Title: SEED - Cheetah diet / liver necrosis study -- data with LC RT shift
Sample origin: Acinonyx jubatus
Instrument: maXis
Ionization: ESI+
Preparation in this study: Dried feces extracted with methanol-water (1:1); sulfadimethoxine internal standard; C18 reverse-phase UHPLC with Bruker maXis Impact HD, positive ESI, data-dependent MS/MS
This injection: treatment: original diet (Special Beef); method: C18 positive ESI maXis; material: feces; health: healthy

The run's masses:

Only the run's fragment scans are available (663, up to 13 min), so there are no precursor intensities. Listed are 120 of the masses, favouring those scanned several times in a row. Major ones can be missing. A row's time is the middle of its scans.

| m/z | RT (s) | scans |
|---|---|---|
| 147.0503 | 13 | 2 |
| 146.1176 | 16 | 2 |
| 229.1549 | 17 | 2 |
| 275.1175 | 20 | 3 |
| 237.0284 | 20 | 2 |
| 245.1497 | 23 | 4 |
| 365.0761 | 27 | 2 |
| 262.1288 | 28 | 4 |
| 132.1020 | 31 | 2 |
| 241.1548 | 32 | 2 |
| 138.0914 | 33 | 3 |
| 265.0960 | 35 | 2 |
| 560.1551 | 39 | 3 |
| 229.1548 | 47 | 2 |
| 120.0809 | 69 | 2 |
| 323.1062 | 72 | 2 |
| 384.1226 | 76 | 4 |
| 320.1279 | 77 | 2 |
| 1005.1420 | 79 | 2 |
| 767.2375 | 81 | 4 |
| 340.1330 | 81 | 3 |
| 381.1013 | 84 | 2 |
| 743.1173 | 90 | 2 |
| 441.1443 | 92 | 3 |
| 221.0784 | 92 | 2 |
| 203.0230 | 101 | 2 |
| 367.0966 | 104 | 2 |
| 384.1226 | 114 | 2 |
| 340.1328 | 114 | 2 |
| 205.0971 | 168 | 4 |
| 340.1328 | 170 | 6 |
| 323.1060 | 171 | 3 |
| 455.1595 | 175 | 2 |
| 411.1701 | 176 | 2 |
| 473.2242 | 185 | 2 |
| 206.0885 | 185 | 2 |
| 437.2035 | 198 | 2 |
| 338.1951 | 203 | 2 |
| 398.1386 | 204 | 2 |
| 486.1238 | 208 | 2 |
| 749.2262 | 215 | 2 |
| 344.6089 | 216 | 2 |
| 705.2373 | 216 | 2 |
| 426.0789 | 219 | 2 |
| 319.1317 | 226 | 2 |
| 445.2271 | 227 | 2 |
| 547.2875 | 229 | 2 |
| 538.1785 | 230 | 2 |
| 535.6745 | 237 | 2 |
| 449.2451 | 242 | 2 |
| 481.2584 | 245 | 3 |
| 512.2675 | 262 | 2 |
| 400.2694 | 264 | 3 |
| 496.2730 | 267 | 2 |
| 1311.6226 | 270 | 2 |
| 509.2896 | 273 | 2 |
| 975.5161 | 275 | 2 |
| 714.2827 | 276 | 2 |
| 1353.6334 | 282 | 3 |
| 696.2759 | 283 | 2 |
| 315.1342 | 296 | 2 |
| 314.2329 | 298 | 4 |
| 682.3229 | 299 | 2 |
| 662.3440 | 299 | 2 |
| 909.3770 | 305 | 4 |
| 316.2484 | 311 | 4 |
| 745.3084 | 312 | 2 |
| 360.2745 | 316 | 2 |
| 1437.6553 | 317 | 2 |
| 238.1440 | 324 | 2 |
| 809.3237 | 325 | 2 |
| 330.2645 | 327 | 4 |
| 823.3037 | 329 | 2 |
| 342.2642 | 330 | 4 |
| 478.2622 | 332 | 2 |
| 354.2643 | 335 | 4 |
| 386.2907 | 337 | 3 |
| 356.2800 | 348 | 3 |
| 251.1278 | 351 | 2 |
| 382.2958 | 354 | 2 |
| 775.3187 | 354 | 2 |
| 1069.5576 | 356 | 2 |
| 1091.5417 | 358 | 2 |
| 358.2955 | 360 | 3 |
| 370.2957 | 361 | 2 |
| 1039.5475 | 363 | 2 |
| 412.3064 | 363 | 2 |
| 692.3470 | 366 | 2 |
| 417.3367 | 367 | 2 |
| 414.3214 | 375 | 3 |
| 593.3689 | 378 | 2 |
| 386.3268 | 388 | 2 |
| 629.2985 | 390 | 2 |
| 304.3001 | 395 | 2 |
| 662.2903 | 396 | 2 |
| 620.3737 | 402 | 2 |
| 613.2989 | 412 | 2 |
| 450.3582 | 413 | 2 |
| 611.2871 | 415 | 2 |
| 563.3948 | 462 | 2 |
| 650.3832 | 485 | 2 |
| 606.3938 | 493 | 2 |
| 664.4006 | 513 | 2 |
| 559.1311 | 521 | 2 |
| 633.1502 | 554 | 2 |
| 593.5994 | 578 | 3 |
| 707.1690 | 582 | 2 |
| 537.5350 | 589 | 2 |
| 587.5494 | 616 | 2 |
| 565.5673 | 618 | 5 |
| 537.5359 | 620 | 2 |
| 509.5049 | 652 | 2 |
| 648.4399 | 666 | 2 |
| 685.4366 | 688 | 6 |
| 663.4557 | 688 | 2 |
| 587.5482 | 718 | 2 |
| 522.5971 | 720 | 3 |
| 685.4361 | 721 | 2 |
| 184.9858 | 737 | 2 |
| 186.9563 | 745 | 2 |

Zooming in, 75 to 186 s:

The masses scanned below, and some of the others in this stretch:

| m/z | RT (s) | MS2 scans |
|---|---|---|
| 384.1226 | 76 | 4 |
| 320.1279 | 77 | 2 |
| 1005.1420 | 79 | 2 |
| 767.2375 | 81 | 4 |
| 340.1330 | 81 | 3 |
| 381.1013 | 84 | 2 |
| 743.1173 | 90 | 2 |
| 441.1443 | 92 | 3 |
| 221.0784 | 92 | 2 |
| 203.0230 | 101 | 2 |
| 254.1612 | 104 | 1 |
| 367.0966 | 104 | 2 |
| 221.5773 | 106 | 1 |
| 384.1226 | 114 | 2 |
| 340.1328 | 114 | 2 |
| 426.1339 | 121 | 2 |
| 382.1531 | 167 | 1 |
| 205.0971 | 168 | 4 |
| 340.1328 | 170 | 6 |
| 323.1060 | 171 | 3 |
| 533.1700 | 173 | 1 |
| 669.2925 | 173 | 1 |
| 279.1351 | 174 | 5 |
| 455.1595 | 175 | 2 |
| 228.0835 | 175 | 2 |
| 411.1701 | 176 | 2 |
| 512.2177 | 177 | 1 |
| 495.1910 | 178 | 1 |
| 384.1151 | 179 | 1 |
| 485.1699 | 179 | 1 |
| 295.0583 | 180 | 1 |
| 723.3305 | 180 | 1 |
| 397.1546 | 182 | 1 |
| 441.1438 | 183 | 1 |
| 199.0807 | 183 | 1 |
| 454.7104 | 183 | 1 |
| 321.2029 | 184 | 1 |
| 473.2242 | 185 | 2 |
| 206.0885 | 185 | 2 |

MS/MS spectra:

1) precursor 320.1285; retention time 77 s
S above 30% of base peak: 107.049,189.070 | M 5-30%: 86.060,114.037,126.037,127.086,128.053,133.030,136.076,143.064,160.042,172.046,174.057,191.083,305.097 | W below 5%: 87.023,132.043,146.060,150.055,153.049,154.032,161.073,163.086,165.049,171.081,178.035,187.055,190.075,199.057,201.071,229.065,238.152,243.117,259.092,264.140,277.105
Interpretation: Likely formula C12H21N3O5S ([M+H]+, ion C12H22N3O5S+). A better scan would help confirm this.
Annotated peaks: 86.060 = C4H8NO+; 107.049 = C7H7O+; 114.037 = C5H8NS+; 126.037 = C6H8NS+; 128.053 = C6H10NS+; 136.076 = C8H10NO+; 143.064 = C6H11N2S+; 146.060 = C9H8NO+; 160.042 = C6H10NO2S+; 165.049 = C8H9N2S+; 189.070 = C7H13N2O2S+
Chance of each structure for C12H21N3O5S [M+H]+: CSCCC(NC(=O)CNC(=O)C1CC(O)CN1)C(=O)O (in silico) 15%; something else 85%

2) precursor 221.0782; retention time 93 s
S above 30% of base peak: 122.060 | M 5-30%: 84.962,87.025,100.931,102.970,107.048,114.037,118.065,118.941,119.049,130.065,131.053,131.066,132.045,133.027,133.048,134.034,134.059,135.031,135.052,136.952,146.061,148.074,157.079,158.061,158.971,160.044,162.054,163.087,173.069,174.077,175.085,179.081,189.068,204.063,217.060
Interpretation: Fragments with one fitting formula: 174.077 C8H8N5+, 130.065 C9H8N+, 118.065 C8H8N+. Candidate ion formulas, none certain: C8H9N6O2+, score 0.11. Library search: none.

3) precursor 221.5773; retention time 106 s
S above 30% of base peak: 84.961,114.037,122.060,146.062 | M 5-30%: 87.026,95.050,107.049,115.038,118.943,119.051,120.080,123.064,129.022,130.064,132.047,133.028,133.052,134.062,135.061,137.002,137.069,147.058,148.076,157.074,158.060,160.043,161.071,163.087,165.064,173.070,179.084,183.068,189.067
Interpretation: No confident formula. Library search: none.

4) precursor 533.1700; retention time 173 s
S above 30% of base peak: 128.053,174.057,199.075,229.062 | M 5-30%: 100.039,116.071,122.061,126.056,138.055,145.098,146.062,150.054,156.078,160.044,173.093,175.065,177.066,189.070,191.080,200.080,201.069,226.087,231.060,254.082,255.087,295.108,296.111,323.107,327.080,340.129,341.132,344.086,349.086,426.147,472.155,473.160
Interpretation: Likely formula C24H28N4O8S ([M+H]+, ion C24H29N4O8S+). A better scan would help confirm this.
Annotated peaks: 100.039 = C4H6NO2+; 116.071 = C5H10NO2+; 126.056 = C6H8NO2+; 128.053 = C6H10NS+; 138.055 = C7H8NO2+; 145.098 = C6H13N2O2+; 150.054 = C8H8NO2+; 173.093 = C7H13N2O3+; 174.057 = C7H12NO2S+; 175.065 = C5H11N4OS+; 177.066 = C9H9N2O2+; 201.069 = C8H13N2O2S+; 327.080 = C17H15N2O3S+; 340.129 = C18H18N3O4+; 341.132 = C19H21N2O2S+; 349.086 = C16H17N2O5S+; 426.147 = C22H24N3O4S+; 472.155 = C23H26N3O6S+ (CH3NO2 lost)
Chance of each structure for C24H28N4O8S [M+H]+: CC1(C)SC(C(NC(=O)C(N)c2ccc(O)cc2)C(=O)NC(C(=O)O)c2ccc(O)cc2)NC1C(=O)O (in silico) 15%; something else 85%

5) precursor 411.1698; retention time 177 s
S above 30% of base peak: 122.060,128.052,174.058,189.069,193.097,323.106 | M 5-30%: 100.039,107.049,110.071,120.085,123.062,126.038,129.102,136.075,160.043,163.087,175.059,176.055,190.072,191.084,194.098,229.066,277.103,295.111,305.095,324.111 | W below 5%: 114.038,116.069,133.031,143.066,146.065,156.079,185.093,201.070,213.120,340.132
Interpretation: Ion formula probably C18H27N4O5S+.
Annotated peaks: 100.039 = C4H6NO2+; 107.049 = C7H7O+; 110.071 = C5H8N3+; 114.038 = C5H8NS+; 120.085 = C5H14NS+; 122.060 = C7H8NO+; 126.038 = C6H8NS+; 128.052 = C6H10NS+; 129.102 = C6H13N2O+; 160.043 = C6H10NO2S+; 163.087 = C9H11N2O+; 174.058 = C7H12NO2S+; 176.055 = C6H10NO5+; 193.097 = C10H13N2O2+; 201.070 = C16H9+; 295.111 = C14H19N2O3S+; 305.095 = C15H17N2O3S+; 323.106 = C15H19N2O4S+ (C3H8N2O lost); 340.132 = C15H22N3O4S+ (C3H5NO lost)
Chance of each structure for C18H26N4O5S [M+H]+: CC(N)C(=O)NC(C(=O)NCC1NC(C(=O)O)C(C)(C)S1)c1ccc(O)cc1 (in silico) 11%; something else 89%

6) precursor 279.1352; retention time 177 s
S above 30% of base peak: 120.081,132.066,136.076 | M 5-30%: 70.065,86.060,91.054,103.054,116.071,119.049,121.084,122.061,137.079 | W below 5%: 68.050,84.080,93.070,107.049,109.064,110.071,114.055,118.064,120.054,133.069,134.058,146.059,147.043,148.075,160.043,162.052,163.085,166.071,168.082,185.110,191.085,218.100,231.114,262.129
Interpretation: Tentatively tyrosyl-proline, NC(Cc1ccc(O)cc1)C(=O)N1CCCC1C(=O)O or a related isomer (C14H18N2O4, [M+H]+).
Annotated peaks: 70.065 = C4H8N+; 86.060 = C4H8NO+; 91.054 = C7H7+; 103.054 = C8H7+; 116.071 = C5H10NO2+; 119.049 = C8H7O+; 120.081 = C8H10N+; 132.066 = C5H10NO3+; 136.076 = C8H10NO+; 148.075 = C9H10NO+

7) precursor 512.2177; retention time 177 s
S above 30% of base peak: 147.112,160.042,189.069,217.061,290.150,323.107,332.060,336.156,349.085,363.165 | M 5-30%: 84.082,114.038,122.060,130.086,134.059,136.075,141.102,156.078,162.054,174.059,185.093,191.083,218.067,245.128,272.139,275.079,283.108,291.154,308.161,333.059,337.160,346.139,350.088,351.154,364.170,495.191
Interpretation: Tentatively amoxicilloyl-lysine, CC1(C)SC(C(NC(=O)C(N)c2ccc(O)cc2)C(=O)NCCCCC(N)C(=O)O)NC1C(=O)O or a related isomer (C22H33N5O7S, [M+H]+).
Annotated peaks: 84.082 = C5H10N+; 114.038 = C5H8NS+; 122.060 = C7H8NO+; 130.086 = C6H12NO2+; 136.075 = C6H8N4+•; 141.102 = C7H13N2O+; 147.112 = C6H15N2O2+; 156.078 = C6H10N3O2+; 160.042 = C6H10NO2S+; 162.054 = C9H8NO2+; 174.059 = C7H12NO2S+; 189.069 = C7H13N2O2S+; 217.061 = C11H9N2O3+; 245.128 = C14H17N2O2+; 290.150 = C15H20N3O3+; 308.161 = C15H22N3O4+; 323.107 = C15H19N2O4S+; 336.156 = C16H22N3O5+; 349.085 = C16H17N2O5S+; 495.191 = C22H31N4O7S+ (NH3 lost)

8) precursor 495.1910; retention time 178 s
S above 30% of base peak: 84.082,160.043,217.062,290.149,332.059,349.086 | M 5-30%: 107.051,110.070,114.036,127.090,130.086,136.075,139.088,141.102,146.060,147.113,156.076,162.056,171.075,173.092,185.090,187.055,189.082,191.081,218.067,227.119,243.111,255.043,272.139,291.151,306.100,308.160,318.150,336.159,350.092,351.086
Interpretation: Elutes with scan 7, and the two masses fit one molecule, C22H33N5O7S, as [M+H]+ there and [M+H-NH3]+ here. So this ion is probably C22H31N4O7S+.
Annotated peaks: 114.036 = C5H8NS+; 130.086 = C6H12NO2+; 136.075 = C8H10NO+; 141.102 = C7H13N2O+; 146.060 = C9H8NO+; 147.113 = C6H15N2O2+; 156.076 = C6H10N3O2+; 160.043 = C6H10NO2S+; 162.056 = C9H8NO2+; 173.092 = C7H13N2O3+; 191.081 = C10H11N2O2+; 217.062 = C11H9N2O3+; 227.119 = C14H15N2O+; 243.111 = C11H17NO5+•; 272.139 = C15H18N3O2+; 290.149 = C15H20N3O3+; 306.100 = C12H20NO6S+; 308.160 = C15H22N3O4+; 332.059 = C16H14NO5S+; 349.086 = C16H17N2O5S+

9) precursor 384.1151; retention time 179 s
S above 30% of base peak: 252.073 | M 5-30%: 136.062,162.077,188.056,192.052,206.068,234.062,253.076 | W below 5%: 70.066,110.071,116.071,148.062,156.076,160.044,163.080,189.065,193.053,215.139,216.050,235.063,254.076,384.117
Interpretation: [M+H]+, C14H17N5O8, O=C(O)CC(Nc1ncnc2c1ncn2C1OC(CO)C(O)C1O)C(=O)O, S-N6-succinyladenosine [level 2].
Annotated peaks: 136.062 = C5H6N5+ protonated adenine; 148.062 = C6H6N5+; 162.077 = C7H8N5+; 188.056 = C8H6N5O+; 192.052 = C7H6N5O2+; 206.068 = C8H8N5O2+; 216.050 = C8H10NO6+; 252.073 = C9H10N5O4+; 384.117 = C14H18N5O8+ (precursor)

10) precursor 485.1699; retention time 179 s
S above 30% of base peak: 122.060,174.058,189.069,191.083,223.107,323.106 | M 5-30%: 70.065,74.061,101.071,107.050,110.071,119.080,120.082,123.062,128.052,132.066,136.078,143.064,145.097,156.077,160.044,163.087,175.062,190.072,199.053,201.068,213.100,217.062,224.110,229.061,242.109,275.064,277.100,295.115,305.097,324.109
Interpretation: Fragments with one fitting formula: 156.077 C6H10N3O2+, 145.097 C6H13N2O2+, 122.060 C7H8NO+, 110.071 C5H8N3+, 101.071 C4H9N2O+, 70.065 C4H8N+. No confident formula. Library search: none.

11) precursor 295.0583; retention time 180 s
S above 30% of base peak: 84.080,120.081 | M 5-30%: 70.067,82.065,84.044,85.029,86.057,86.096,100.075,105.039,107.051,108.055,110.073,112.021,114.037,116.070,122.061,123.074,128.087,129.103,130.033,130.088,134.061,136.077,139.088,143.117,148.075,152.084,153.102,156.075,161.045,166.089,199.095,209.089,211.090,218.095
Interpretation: Fragments with one fitting formula: 120.081 C8H10N+, 108.055 C5H6N3+, 86.096 C5H12N+, 85.029 C4H5O2+, 84.044 C4H6NO+, 82.065 C5H8N+. No confident formula. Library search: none.

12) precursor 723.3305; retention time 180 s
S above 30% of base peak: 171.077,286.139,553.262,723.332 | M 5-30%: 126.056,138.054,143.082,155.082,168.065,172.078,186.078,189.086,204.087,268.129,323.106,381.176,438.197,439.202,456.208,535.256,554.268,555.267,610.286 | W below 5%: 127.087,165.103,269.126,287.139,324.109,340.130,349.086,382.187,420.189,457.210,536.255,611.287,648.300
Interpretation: Ion formula probably C31H47N8O12+.
Annotated peaks: 126.056 = C6H8NO2+; 127.087 = C6H11N2O+; 138.054 = C7H8NO2+; 143.082 = C6H11N2O2+; 155.082 = C7H11N2O2+; 168.065 = C8H10NO3+; 171.077 = C7H11N2O3+; 186.078 = C9H8N5+; 189.086 = C7H13N2O4+; 268.129 = C12H18N3O4+; 286.139 = C12H20N3O5+; 420.189 = C19H26N5O6+; 553.262 = C24H37N6O9+; 723.332 = C31H47N8O12+ (precursor)
Chance of each structure for C31H46N8O12 [M+H]+: O=C(O)CNC(=O)C1CC(O)CN1C(=O)C1CCCN1C(=O)CNC(=O)C1CC(O)CN1C(=O)C1CCCN1C(=O)CNC(=O)C1CC(O)CN1 (in silico) 11%; something else 89%

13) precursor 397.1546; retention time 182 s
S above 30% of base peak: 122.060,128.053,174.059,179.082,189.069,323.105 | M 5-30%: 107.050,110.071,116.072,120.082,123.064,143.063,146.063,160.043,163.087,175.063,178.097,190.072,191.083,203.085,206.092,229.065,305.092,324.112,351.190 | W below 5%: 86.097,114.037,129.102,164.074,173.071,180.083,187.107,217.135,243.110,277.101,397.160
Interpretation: Likely formula C17H24N4O5S ([M+H]+, ion C17H25N4O5S+).
Annotated peaks: 86.097 = C5H12N+; 107.050 = C7H7O+; 110.071 = C5H8N3+; 114.037 = C5H8NS+; 122.060 = C7H8NO+; 128.053 = C6H10NS+; 146.063 = C6H12NOS+; 160.043 = C6H10NO2S+; 163.087 = C9H11N2O+; 164.074 = C6H14NO2S+; 173.071 = C10H9N2O+; 174.059 = C7H12NO2S+; 178.097 = C9H12N3O+; 179.082 = C9H11N2O2+; 206.092 = C10H12N3O2+; 229.065 = C9H13N2O3S+; 277.101 = C14H17N2O2S+; 305.092 = C10H17N4O5S+ (C7H8 lost); 323.105 = C15H19N2O4S+ (C2H6N2O lost)

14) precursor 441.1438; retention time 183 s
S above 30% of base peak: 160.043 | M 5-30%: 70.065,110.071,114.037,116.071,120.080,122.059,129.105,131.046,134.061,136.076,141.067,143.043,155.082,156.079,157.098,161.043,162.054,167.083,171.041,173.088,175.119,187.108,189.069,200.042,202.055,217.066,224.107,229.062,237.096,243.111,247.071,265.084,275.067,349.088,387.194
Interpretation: Fragments with one fitting formula: 157.098 C7H13N2O2+, 155.082 C7H11N2O2+, 136.076 C8H10NO+, 116.071 C5H10NO2+, 110.071 C5H8N3+, 70.065 C4H8N+. No confident formula. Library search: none.

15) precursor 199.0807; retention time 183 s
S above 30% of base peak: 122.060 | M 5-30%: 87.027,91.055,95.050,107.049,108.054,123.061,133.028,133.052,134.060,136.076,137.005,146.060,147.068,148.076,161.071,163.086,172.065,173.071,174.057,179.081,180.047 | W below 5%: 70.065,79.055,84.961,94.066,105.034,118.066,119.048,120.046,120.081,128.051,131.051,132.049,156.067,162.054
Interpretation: Fragments with one fitting formula: 107.049 C7H7O+, 95.050 C6H7O+. No confident formula. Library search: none.

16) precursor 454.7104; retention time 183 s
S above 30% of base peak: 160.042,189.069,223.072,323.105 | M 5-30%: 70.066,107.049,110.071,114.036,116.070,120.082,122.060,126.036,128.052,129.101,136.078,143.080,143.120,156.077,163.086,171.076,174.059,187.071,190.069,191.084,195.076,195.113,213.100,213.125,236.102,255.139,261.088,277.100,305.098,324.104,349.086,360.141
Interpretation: Fragments with one fitting formula: 171.076 C7H11N2O3+, 156.077 C6H10N3O2+, 110.071 C5H8N3+, 107.049 C7H7O+, 70.066 C4H8N+. No confident formula. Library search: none.

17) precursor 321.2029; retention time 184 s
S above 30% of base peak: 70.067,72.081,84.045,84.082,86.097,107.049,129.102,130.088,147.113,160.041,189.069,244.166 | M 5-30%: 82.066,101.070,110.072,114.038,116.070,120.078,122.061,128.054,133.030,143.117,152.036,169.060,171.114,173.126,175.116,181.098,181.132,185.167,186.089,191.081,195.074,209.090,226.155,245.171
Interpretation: Fragments with one fitting formula: 147.113 C6H15N2O2+, 116.070 C5H10NO2+, 107.049 C7H7O+, 101.070 C4H9N2O+, 86.097 C5H12N+, 84.045 C4H6NO+, 72.081 C4H10N+. No confident formula. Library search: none.

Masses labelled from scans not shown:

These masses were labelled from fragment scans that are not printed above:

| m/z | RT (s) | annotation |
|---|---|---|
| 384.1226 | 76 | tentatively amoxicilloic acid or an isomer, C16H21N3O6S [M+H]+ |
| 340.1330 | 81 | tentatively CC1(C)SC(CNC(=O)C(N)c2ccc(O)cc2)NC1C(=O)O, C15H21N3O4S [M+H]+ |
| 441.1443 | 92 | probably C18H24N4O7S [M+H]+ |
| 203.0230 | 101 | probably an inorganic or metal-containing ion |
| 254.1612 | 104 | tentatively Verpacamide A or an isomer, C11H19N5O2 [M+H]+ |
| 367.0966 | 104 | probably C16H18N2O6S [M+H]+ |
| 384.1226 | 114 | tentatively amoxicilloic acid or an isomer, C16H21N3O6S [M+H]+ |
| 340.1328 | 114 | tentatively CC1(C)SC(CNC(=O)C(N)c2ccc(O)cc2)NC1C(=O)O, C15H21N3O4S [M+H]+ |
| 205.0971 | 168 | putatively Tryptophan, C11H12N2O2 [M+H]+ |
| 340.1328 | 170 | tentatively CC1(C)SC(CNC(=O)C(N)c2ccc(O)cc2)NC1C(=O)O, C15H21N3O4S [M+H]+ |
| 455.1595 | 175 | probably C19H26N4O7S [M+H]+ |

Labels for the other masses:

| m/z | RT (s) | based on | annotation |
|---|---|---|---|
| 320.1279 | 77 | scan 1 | probably C12H21N3O5S [M+H]+ |
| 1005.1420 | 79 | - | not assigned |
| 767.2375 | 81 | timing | probably [2M+H]+ of the molecule that gives 384.1226 (tentatively amoxicilloic acid or an isomer) |
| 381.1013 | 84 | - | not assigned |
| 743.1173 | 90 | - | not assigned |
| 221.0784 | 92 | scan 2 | not assigned |
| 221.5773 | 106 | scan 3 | not assigned |
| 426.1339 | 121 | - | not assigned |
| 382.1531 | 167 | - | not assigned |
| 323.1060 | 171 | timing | probably [M+H-NH3]+ of the molecule that gives 340.1328 (tentatively CC1(C)SC(CNC(=O)C(N)c2ccc(O)cc2)NC1C(=O)O) |
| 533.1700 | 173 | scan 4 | probably C24H28N4O8S [M+H]+ |
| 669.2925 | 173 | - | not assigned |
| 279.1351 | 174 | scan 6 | tentatively tyrosyl-proline or an isomer, C14H18N2O4 [M+H]+ |
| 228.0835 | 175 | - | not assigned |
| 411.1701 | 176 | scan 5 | tentatively C18H27N4O5S+ |
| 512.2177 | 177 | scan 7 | tentatively amoxicilloyl-lysine or an isomer, C22H33N5O7S [M+H]+ |
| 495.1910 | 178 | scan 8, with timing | probably [M+H-NH3]+ of the molecule that gives 512.2177 (tentatively amoxicilloyl-lysine or an isomer) |
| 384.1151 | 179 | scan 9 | putatively S-N6-succinyladenosine, C14H17N5O8 [M+H]+ |
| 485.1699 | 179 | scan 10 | not assigned |
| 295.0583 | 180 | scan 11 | not assigned |
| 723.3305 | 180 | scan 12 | tentatively C31H47N8O12+ |
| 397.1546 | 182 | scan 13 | probably C17H24N4O5S [M+H]+ |
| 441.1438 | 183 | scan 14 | not assigned |
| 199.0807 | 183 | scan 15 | not assigned |
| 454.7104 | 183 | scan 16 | not assigned |
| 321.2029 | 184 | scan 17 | not assigned |
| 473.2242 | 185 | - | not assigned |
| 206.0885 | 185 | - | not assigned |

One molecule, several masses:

- At 76 s, 2 masses probably come from one molecule, tentatively amoxicilloic acid or an isomer (C16H21N3O6S): 384.1226 [M+H]+ and 767.2375 [2M+H]+.
- At 170 s, 2 masses probably come from one molecule, tentatively CC1(C)SC(CNC(=O)C(N)c2ccc(O)cc2)NC1C(=O)O (C15H21N3O4S): 340.1328 [M+H]+ and 323.1060 [M+H-NH3]+.
- At 177 s, 2 masses probably come from one molecule, tentatively amoxicilloyl-lysine or an isomer (C22H33N5O7S): 512.2177 [M+H]+ and 495.1910 [M+H-NH3]+.